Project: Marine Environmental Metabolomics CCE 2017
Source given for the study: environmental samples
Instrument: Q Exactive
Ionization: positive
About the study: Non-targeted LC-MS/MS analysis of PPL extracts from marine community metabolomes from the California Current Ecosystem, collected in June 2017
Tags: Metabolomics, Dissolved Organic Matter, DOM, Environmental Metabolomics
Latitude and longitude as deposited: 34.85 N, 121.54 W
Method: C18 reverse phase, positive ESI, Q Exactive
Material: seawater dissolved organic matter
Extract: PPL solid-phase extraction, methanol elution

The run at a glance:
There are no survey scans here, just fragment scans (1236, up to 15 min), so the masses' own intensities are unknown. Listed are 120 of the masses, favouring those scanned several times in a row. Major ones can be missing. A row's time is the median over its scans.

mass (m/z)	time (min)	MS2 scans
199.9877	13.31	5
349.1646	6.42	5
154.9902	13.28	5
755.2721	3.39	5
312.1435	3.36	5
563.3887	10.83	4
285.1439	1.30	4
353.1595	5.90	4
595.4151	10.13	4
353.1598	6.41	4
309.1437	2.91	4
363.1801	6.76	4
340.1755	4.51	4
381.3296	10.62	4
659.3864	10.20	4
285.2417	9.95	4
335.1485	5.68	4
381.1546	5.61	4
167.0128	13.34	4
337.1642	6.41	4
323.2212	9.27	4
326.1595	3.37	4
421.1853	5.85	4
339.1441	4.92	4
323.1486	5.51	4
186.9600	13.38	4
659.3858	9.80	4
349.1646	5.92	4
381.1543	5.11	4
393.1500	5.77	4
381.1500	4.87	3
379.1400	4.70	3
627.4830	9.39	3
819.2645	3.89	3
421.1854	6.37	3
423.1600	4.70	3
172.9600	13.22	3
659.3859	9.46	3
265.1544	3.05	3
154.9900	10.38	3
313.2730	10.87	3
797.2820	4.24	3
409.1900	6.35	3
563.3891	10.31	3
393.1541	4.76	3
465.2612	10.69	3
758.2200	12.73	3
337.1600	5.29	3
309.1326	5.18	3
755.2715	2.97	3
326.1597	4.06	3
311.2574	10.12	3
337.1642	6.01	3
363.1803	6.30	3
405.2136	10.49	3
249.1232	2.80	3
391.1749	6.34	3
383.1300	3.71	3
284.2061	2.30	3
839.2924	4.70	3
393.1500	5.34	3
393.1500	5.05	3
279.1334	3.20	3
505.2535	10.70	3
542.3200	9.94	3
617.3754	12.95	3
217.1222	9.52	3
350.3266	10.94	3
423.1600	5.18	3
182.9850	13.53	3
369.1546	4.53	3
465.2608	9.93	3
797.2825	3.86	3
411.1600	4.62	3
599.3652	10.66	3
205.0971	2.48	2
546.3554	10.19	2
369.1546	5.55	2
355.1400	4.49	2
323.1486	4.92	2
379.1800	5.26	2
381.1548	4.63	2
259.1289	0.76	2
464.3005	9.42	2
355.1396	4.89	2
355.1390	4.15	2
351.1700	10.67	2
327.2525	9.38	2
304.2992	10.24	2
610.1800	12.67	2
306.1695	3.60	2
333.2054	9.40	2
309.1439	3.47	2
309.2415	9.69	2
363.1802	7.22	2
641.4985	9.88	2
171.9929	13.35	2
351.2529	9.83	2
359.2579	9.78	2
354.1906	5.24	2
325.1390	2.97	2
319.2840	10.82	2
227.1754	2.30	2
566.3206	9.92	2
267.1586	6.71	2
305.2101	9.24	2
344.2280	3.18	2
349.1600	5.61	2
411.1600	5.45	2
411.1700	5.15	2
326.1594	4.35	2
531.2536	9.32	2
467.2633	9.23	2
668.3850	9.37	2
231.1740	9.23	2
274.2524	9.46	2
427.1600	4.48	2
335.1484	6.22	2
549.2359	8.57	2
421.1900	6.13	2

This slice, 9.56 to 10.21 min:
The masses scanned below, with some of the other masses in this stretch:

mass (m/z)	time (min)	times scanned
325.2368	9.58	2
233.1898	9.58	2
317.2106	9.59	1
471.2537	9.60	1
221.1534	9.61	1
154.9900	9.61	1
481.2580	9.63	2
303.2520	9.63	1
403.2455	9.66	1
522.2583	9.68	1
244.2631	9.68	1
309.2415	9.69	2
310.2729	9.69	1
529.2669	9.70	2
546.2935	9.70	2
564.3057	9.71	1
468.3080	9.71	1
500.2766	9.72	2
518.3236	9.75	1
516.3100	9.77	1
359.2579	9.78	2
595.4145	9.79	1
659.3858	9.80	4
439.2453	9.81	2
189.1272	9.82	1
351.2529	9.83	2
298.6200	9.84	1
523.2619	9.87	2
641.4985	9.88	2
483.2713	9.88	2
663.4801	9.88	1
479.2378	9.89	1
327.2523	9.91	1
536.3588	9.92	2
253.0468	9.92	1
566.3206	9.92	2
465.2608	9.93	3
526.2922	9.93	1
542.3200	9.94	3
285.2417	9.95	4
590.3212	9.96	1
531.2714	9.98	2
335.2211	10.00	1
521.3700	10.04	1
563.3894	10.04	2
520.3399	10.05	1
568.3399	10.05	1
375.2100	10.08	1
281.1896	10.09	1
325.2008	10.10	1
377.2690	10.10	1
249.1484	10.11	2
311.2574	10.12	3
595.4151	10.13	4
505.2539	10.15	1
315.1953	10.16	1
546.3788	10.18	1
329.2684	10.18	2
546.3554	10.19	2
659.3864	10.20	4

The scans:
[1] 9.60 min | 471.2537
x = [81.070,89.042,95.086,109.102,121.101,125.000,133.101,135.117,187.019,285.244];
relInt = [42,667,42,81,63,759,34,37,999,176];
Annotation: Fragments with one fitting formula: 121.101 C9H13+, 109.102 C8H13+. Formula: undetermined. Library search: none.

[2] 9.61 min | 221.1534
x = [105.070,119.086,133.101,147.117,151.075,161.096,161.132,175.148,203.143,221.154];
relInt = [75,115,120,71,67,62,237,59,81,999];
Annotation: The ion is C14H21O2+.
Annotated peaks: 105.070 C8H9+ | 119.086 C9H11+ | 133.101 C10H13+ loss of C4H8O2 | 147.117 C11H15+ loss of C3H6O2 | 151.075 C9H11O2+ loss of C5H10 | 161.096 C11H13O+ loss of C3H8O | 161.132 C12H17+ loss of C2H4O2 | 175.148 C13H19+ loss of CH2O2 | 203.143 C14H19O+ loss of H2O | 221.154 precursor

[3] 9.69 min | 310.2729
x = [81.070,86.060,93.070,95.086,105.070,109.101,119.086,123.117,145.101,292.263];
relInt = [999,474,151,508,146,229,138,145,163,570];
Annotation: The ion is C19H36NO2+.
Annotated peaks: 81.070 C6H9+ | 86.060 C4H8NO+ | 93.070 C7H9+ | 95.086 C7H11+ | 105.070 C8H9+ | 109.101 C8H13+ | 119.086 C9H11+ | 123.117 C9H15+ | 292.263 C19H34NO+ loss of H2O

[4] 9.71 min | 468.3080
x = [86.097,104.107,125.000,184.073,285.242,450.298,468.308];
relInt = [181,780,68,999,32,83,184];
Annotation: Level 3: LPC 14:0 | C22H46NO7P | [M+H]+. Branching and the place of the chain on the backbone are not determined.
Annotated peaks: 86.097 C5H12N+ | 104.107 C5H14NO+ | 125.000 C2H6O4P+ | 184.073 C5H15NO4P+ | 450.298 C22H45NO6P+ loss of H2O | 468.308 precursor

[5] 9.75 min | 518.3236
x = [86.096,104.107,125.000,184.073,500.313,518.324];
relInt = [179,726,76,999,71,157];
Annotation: [M+H]+ of LPC 18:3, C26H48NO7P (rule-based lipid annotation).
Annotated peaks: 86.096 C5H12N+ | 104.107 C5H14NO+ | 125.000 C2H6O4P+ | 184.073 C5H15NO4P+ | 500.313 C26H47NO6P+ loss of H2O | 518.324 precursor

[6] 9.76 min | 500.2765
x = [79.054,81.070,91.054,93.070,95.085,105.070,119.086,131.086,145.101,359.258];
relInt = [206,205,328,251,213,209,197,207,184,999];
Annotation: Lipid: LPE 20:5 (C25H42NO7P, [M+H]+).
Annotated peaks: 79.054 C6H7+ | 81.070 C6H9+ | 91.054 C7H7+ | 93.070 C7H9+ | 95.085 C7H11+ | 105.070 C8H9+ | 119.086 C9H11+ | 131.086 C10H11+ | 359.258 C23H35O3+

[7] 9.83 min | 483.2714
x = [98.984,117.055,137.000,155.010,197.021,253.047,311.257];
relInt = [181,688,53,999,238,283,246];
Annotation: [M+H]+ of LPG 16:1, C22H43O9P.
Annotated peaks: 98.984 H4O4P+ | 117.055 C5H9O3+ | 137.000 C3H6O4P+ | 155.010 C3H8O5P+ | 197.021 C5H10O6P+ | 253.047 C8H14O7P+ | 311.257 C19H35O3+

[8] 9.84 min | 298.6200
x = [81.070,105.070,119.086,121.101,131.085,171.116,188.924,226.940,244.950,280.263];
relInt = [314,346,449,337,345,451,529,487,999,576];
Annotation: Fragments with one fitting formula: 81.070 C6H9+. Formula: undetermined. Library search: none.

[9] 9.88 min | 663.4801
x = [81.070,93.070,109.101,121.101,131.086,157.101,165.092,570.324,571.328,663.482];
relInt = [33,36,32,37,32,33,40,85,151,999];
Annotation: Best ion formula, uncertain: C37H68NaO8+. This ion alone may not settle the call.
Annotated peaks: 81.070 C6H9+ | 93.070 C7H9+ | 109.101 C8H13+ | 121.101 C9H13+ | 131.086 C10H11+ | 157.101 C12H13+ | 165.092 C10H13O2+ | 663.482 precursor

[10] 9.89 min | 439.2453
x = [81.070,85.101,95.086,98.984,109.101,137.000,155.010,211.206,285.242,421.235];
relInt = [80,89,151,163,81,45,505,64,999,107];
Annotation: The ion is C20H40O8P+.
Annotated peaks: 81.070 C6H9+ | 85.101 C6H13+ | 95.086 C7H11+ | 98.984 H4O4P+ | 109.101 C8H13+ | 137.000 C3H6O4P+ | 155.010 C3H8O5P+ | 211.206 C14H27O+ | 285.242 C17H33O3+ | 421.235 C20H38O7P+ loss of H2O

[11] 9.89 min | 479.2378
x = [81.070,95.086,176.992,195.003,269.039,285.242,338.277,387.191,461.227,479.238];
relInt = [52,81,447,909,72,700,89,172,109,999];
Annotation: [M+Na]+ of LPG 14:0, C20H41O9P.
Annotated peaks: 81.070 C6H9+ | 95.086 C7H11+ | 176.992 C3H7NaO5P+ | 195.003 C3H9NaO6P+ | 269.039 C6H15NaO8P+ | 285.242 C17H33O3+ | 387.191 C17H33NaO6P+ loss of C3H8O3 | 461.227 C20H39NaO8P+ loss of H2O | 479.238 precursor

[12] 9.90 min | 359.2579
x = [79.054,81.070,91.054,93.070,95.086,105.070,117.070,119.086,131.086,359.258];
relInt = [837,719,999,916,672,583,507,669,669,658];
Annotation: The ion is C23H35O3+.
Annotated peaks: 79.054 C6H7+ | 81.070 C6H9+ | 91.054 C7H7+ | 93.070 C7H9+ | 95.086 C7H11+ | 105.070 C8H9+ | 117.070 C9H9+ | 119.086 C9H11+ | 131.086 C10H11+ | 359.258 precursor

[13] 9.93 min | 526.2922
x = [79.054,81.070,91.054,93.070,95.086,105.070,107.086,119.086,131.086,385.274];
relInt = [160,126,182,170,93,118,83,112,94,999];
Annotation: Level 3: LPE 22:6 | C27H44NO7P | [M+H]+. The chain is known only by its carbons and double bonds.
Annotated peaks: 79.054 C6H7+ | 81.070 C6H9+ | 91.054 C7H7+ | 93.070 C7H9+ | 95.086 C7H11+ | 105.070 C8H9+ | 107.086 C8H11+ | 119.086 C9H11+ | 131.086 C10H11+ | 385.274 C25H37O3+

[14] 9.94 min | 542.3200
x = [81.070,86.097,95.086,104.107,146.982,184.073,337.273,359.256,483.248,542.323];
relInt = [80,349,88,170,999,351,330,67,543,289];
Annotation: Likely formula C26H50NO7P ([M+Na]+, ion C26H50NNaO7P+).
Annotated peaks: 81.070 C6H9+ | 86.097 C5H12N+ | 95.086 C7H11+ | 104.107 C5H14NO+ | 146.982 C2H5NaO4P+ | 337.273 C21H37O3+ | 359.256 C21H36NaO3+ | 483.248 C23H41NaO7P+ loss of C3H9N | 542.323 precursor

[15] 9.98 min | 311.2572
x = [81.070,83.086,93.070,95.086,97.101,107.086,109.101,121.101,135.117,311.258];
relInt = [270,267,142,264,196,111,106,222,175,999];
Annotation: The ion is C19H35O3+.
Annotated peaks: 81.070 C6H9+ | 83.086 C6H11+ | 93.070 C7H9+ | 95.086 C7H11+ | 97.101 C7H13+ | 107.086 C8H11+ | 109.101 C8H13+ | 121.101 C9H13+ | 135.117 C10H15+ | 311.258 precursor

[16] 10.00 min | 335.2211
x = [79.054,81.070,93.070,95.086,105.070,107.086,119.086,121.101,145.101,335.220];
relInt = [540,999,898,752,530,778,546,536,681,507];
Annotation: Likely formula C20H30O4 ([M+H]+, ion C20H31O4+).
Possible structures for C20H30O4 [M+H]+ (probability): 12-epi-eunicin, C=C1C(=O)OC2C1CC1OC2C(C)CCCC(C)=CCCC1(C)O: 0.07 | 11-epi-sinulariolide, C=C1C(=O)OC2(C)CCC1CC1OC1(C)CCC=C(C)CCC2O: 0.04 | none of these: 0.89
Annotated peaks: 79.054 C6H7+ | 81.070 C6H9+ | 93.070 C7H9+ | 95.086 C7H11+ | 105.070 C8H9+ | 107.086 C8H11+ | 119.086 C9H11+ | 121.101 C9H13+ | 335.220 precursor

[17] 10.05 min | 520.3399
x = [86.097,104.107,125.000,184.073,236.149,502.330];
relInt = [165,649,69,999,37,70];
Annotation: Level 3: LPC 18:2 | C26H50NO7P | [M+H]+. The chain is known only by its carbons and double bonds.
Annotated peaks: 86.097 C5H12N+ | 104.107 C5H14NO+ | 125.000 C2H6O4P+ | 184.073 C5H15NO4P+ | 502.330 C26H49NO6P+ loss of H2O

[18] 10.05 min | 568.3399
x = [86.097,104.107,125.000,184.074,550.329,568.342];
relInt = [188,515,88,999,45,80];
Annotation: LPC 22:6, C30H50NO7P, [M+H]+; lysophosphatidylcholine by its class-specific fragments.
Annotated peaks: 86.097 C5H12N+ | 104.107 C5H14NO+ | 125.000 C2H6O4P+ | 184.074 C5H15NO4P+ | 550.329 C30H49NO6P+ loss of H2O | 568.342 precursor

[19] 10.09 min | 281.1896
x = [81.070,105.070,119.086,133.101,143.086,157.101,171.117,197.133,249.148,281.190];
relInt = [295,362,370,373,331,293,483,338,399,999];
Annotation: The ion is C20H25O+.
Annotated peaks: 81.070 C6H9+ | 105.070 C8H9+ | 119.086 C9H11+ | 133.101 C10H13+ | 143.086 C11H11+ | 157.101 C12H13+ | 171.117 C13H15+ | 197.133 C15H17+ loss of C5H8O | 281.190 precursor

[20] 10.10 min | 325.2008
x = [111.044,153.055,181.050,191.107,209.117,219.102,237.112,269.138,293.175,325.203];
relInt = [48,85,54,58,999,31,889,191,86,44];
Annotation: Best ion formula, uncertain: C18H29O5+.
Annotated peaks: 111.044 C6H7O2+ | 153.055 C8H9O3+ | 181.050 C9H9O4+ | 191.107 C12H15O2+ | 209.117 C12H17O3+ | 237.112 C13H17O4+ loss of C5H12O | 269.138 C14H21O5+ loss of C4H8 | 293.175 C17H25O4+ loss of CH4O | 325.203 precursor

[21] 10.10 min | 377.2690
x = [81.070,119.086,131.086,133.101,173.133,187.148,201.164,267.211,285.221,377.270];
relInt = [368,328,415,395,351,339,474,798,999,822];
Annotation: The ion is C23H37O4+.
Annotated peaks: 81.070 C6H9+ | 119.086 C9H11+ | 131.086 C10H11+ | 133.101 C10H13+ | 173.133 C13H17+ | 187.148 C14H19+ | 201.164 C15H21+ | 267.211 C20H27+ | 285.221 C20H29O+ loss of C3H8O3 | 377.270 precursor

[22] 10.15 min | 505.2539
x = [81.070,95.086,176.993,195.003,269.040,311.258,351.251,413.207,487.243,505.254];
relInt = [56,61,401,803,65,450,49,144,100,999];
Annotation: [M+Na]+ of LPG 16:1, C22H43O9P.
Annotated peaks: 81.070 C6H9+ | 95.086 C7H11+ | 176.993 C3H7NaO5P+ | 195.003 C3H9NaO6P+ | 311.258 C19H35O3+ | 351.251 C19H36NaO4+ | 487.243 C22H41NaO8P+ loss of H2O | 505.254 precursor

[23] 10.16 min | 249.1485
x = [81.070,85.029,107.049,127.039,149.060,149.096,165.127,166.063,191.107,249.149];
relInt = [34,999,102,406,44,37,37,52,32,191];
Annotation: The ion is C15H21O3+.
Annotated peaks: 85.029 C4H5O2+ | 107.049 C7H7O+ | 127.039 C6H7O3+ | 149.060 C9H9O2+ | 249.149 precursor

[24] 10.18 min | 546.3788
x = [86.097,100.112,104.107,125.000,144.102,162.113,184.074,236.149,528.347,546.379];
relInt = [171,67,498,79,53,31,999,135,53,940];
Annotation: LDGTS 22:6, C32H51NO6, [M+H]+; lyso-DGTS or lyso-DGTA betaine lipid by its class-specific fragments. Double-bond position and branching are not determined.
Annotated peaks: 100.112 C6H14N+ | 144.102 C7H14NO2+ | 236.149 C10H22NO5+ | 546.379 precursor

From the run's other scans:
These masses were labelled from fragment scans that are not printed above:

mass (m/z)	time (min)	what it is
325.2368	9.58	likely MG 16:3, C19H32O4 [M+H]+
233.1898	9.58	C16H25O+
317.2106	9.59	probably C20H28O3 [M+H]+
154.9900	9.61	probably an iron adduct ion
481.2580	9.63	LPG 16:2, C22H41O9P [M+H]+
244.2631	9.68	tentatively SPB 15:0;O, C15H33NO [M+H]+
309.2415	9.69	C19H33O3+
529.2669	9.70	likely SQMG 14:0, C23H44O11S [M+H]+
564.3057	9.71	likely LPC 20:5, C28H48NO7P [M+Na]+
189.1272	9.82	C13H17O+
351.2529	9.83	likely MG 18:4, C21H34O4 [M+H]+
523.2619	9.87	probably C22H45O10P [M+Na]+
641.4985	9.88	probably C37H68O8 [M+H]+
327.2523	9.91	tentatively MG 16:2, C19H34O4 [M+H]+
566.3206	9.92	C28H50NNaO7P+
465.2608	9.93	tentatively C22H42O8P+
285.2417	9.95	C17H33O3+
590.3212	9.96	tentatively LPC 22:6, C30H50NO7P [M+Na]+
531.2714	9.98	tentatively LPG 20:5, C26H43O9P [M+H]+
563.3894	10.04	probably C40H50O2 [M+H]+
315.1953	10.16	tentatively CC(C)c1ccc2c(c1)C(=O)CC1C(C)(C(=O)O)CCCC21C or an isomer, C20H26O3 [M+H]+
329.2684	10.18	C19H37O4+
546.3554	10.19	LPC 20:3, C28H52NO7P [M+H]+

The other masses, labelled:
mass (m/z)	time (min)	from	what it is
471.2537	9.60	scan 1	no label
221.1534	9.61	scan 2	C14H21O2+
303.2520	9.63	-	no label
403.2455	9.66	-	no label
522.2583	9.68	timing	probably [M+Na]+ of the molecule that gives 500.2766 (LPE 20:5)
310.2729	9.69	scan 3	C19H36NO2+
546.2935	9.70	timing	probably [M+NH4]+ of the molecule that gives 529.2669 (likely SQMG 14:0)
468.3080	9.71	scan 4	LPC 14:0, C22H46NO7P [M+H]+
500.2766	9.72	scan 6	LPE 20:5, C25H42NO7P [M+H]+
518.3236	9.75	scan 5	LPC 18:3, C26H48NO7P [M+H]+
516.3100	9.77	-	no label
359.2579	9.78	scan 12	C23H35O3+
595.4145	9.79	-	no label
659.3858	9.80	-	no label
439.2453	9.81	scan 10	C20H40O8P+
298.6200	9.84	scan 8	no label
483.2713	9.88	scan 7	LPG 16:1, C22H43O9P [M+H]+
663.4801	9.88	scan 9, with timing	probably [M+Na]+ of the molecule that gives 641.4985 (C37H68O8)
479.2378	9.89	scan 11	LPG 14:0, C20H41O9P [M+Na]+
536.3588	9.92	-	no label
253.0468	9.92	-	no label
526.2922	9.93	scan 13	LPE 22:6, C27H44NO7P [M+H]+
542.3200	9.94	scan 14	probably C26H50NO7P [M+Na]+
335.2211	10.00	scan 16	probably C20H30O4 [M+H]+
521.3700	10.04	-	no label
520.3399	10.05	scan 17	LPC 18:2, C26H50NO7P [M+H]+
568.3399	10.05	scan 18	LPC 22:6, C30H50NO7P [M+H]+
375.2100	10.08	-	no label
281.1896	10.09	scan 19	C20H25O+
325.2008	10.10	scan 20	tentatively C18H29O5+
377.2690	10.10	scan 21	C23H37O4+
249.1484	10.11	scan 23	C15H21O3+
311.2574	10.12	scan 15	C19H35O3+
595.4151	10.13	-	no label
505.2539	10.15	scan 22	LPG 16:1, C22H43O9P [M+Na]+
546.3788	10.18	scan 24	LDGTS 22:6, C32H51NO6 [M+H]+
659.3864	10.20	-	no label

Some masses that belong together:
- At 9.70 min, 2 masses probably come from one molecule, likely SQMG 14:0 (C23H44O11S): 529.2669 [M+H]+ and 546.2935 [M+NH4]+.
- At 9.72 min, 2 masses probably come from one molecule, LPE 20:5 (C25H42NO7P): 500.2766 [M+H]+ and 522.2583 [M+Na]+.
- At 9.88 min, 2 masses probably come from one molecule, C37H68O8: 641.4985 [M+H]+ and 663.4801 [M+Na]+.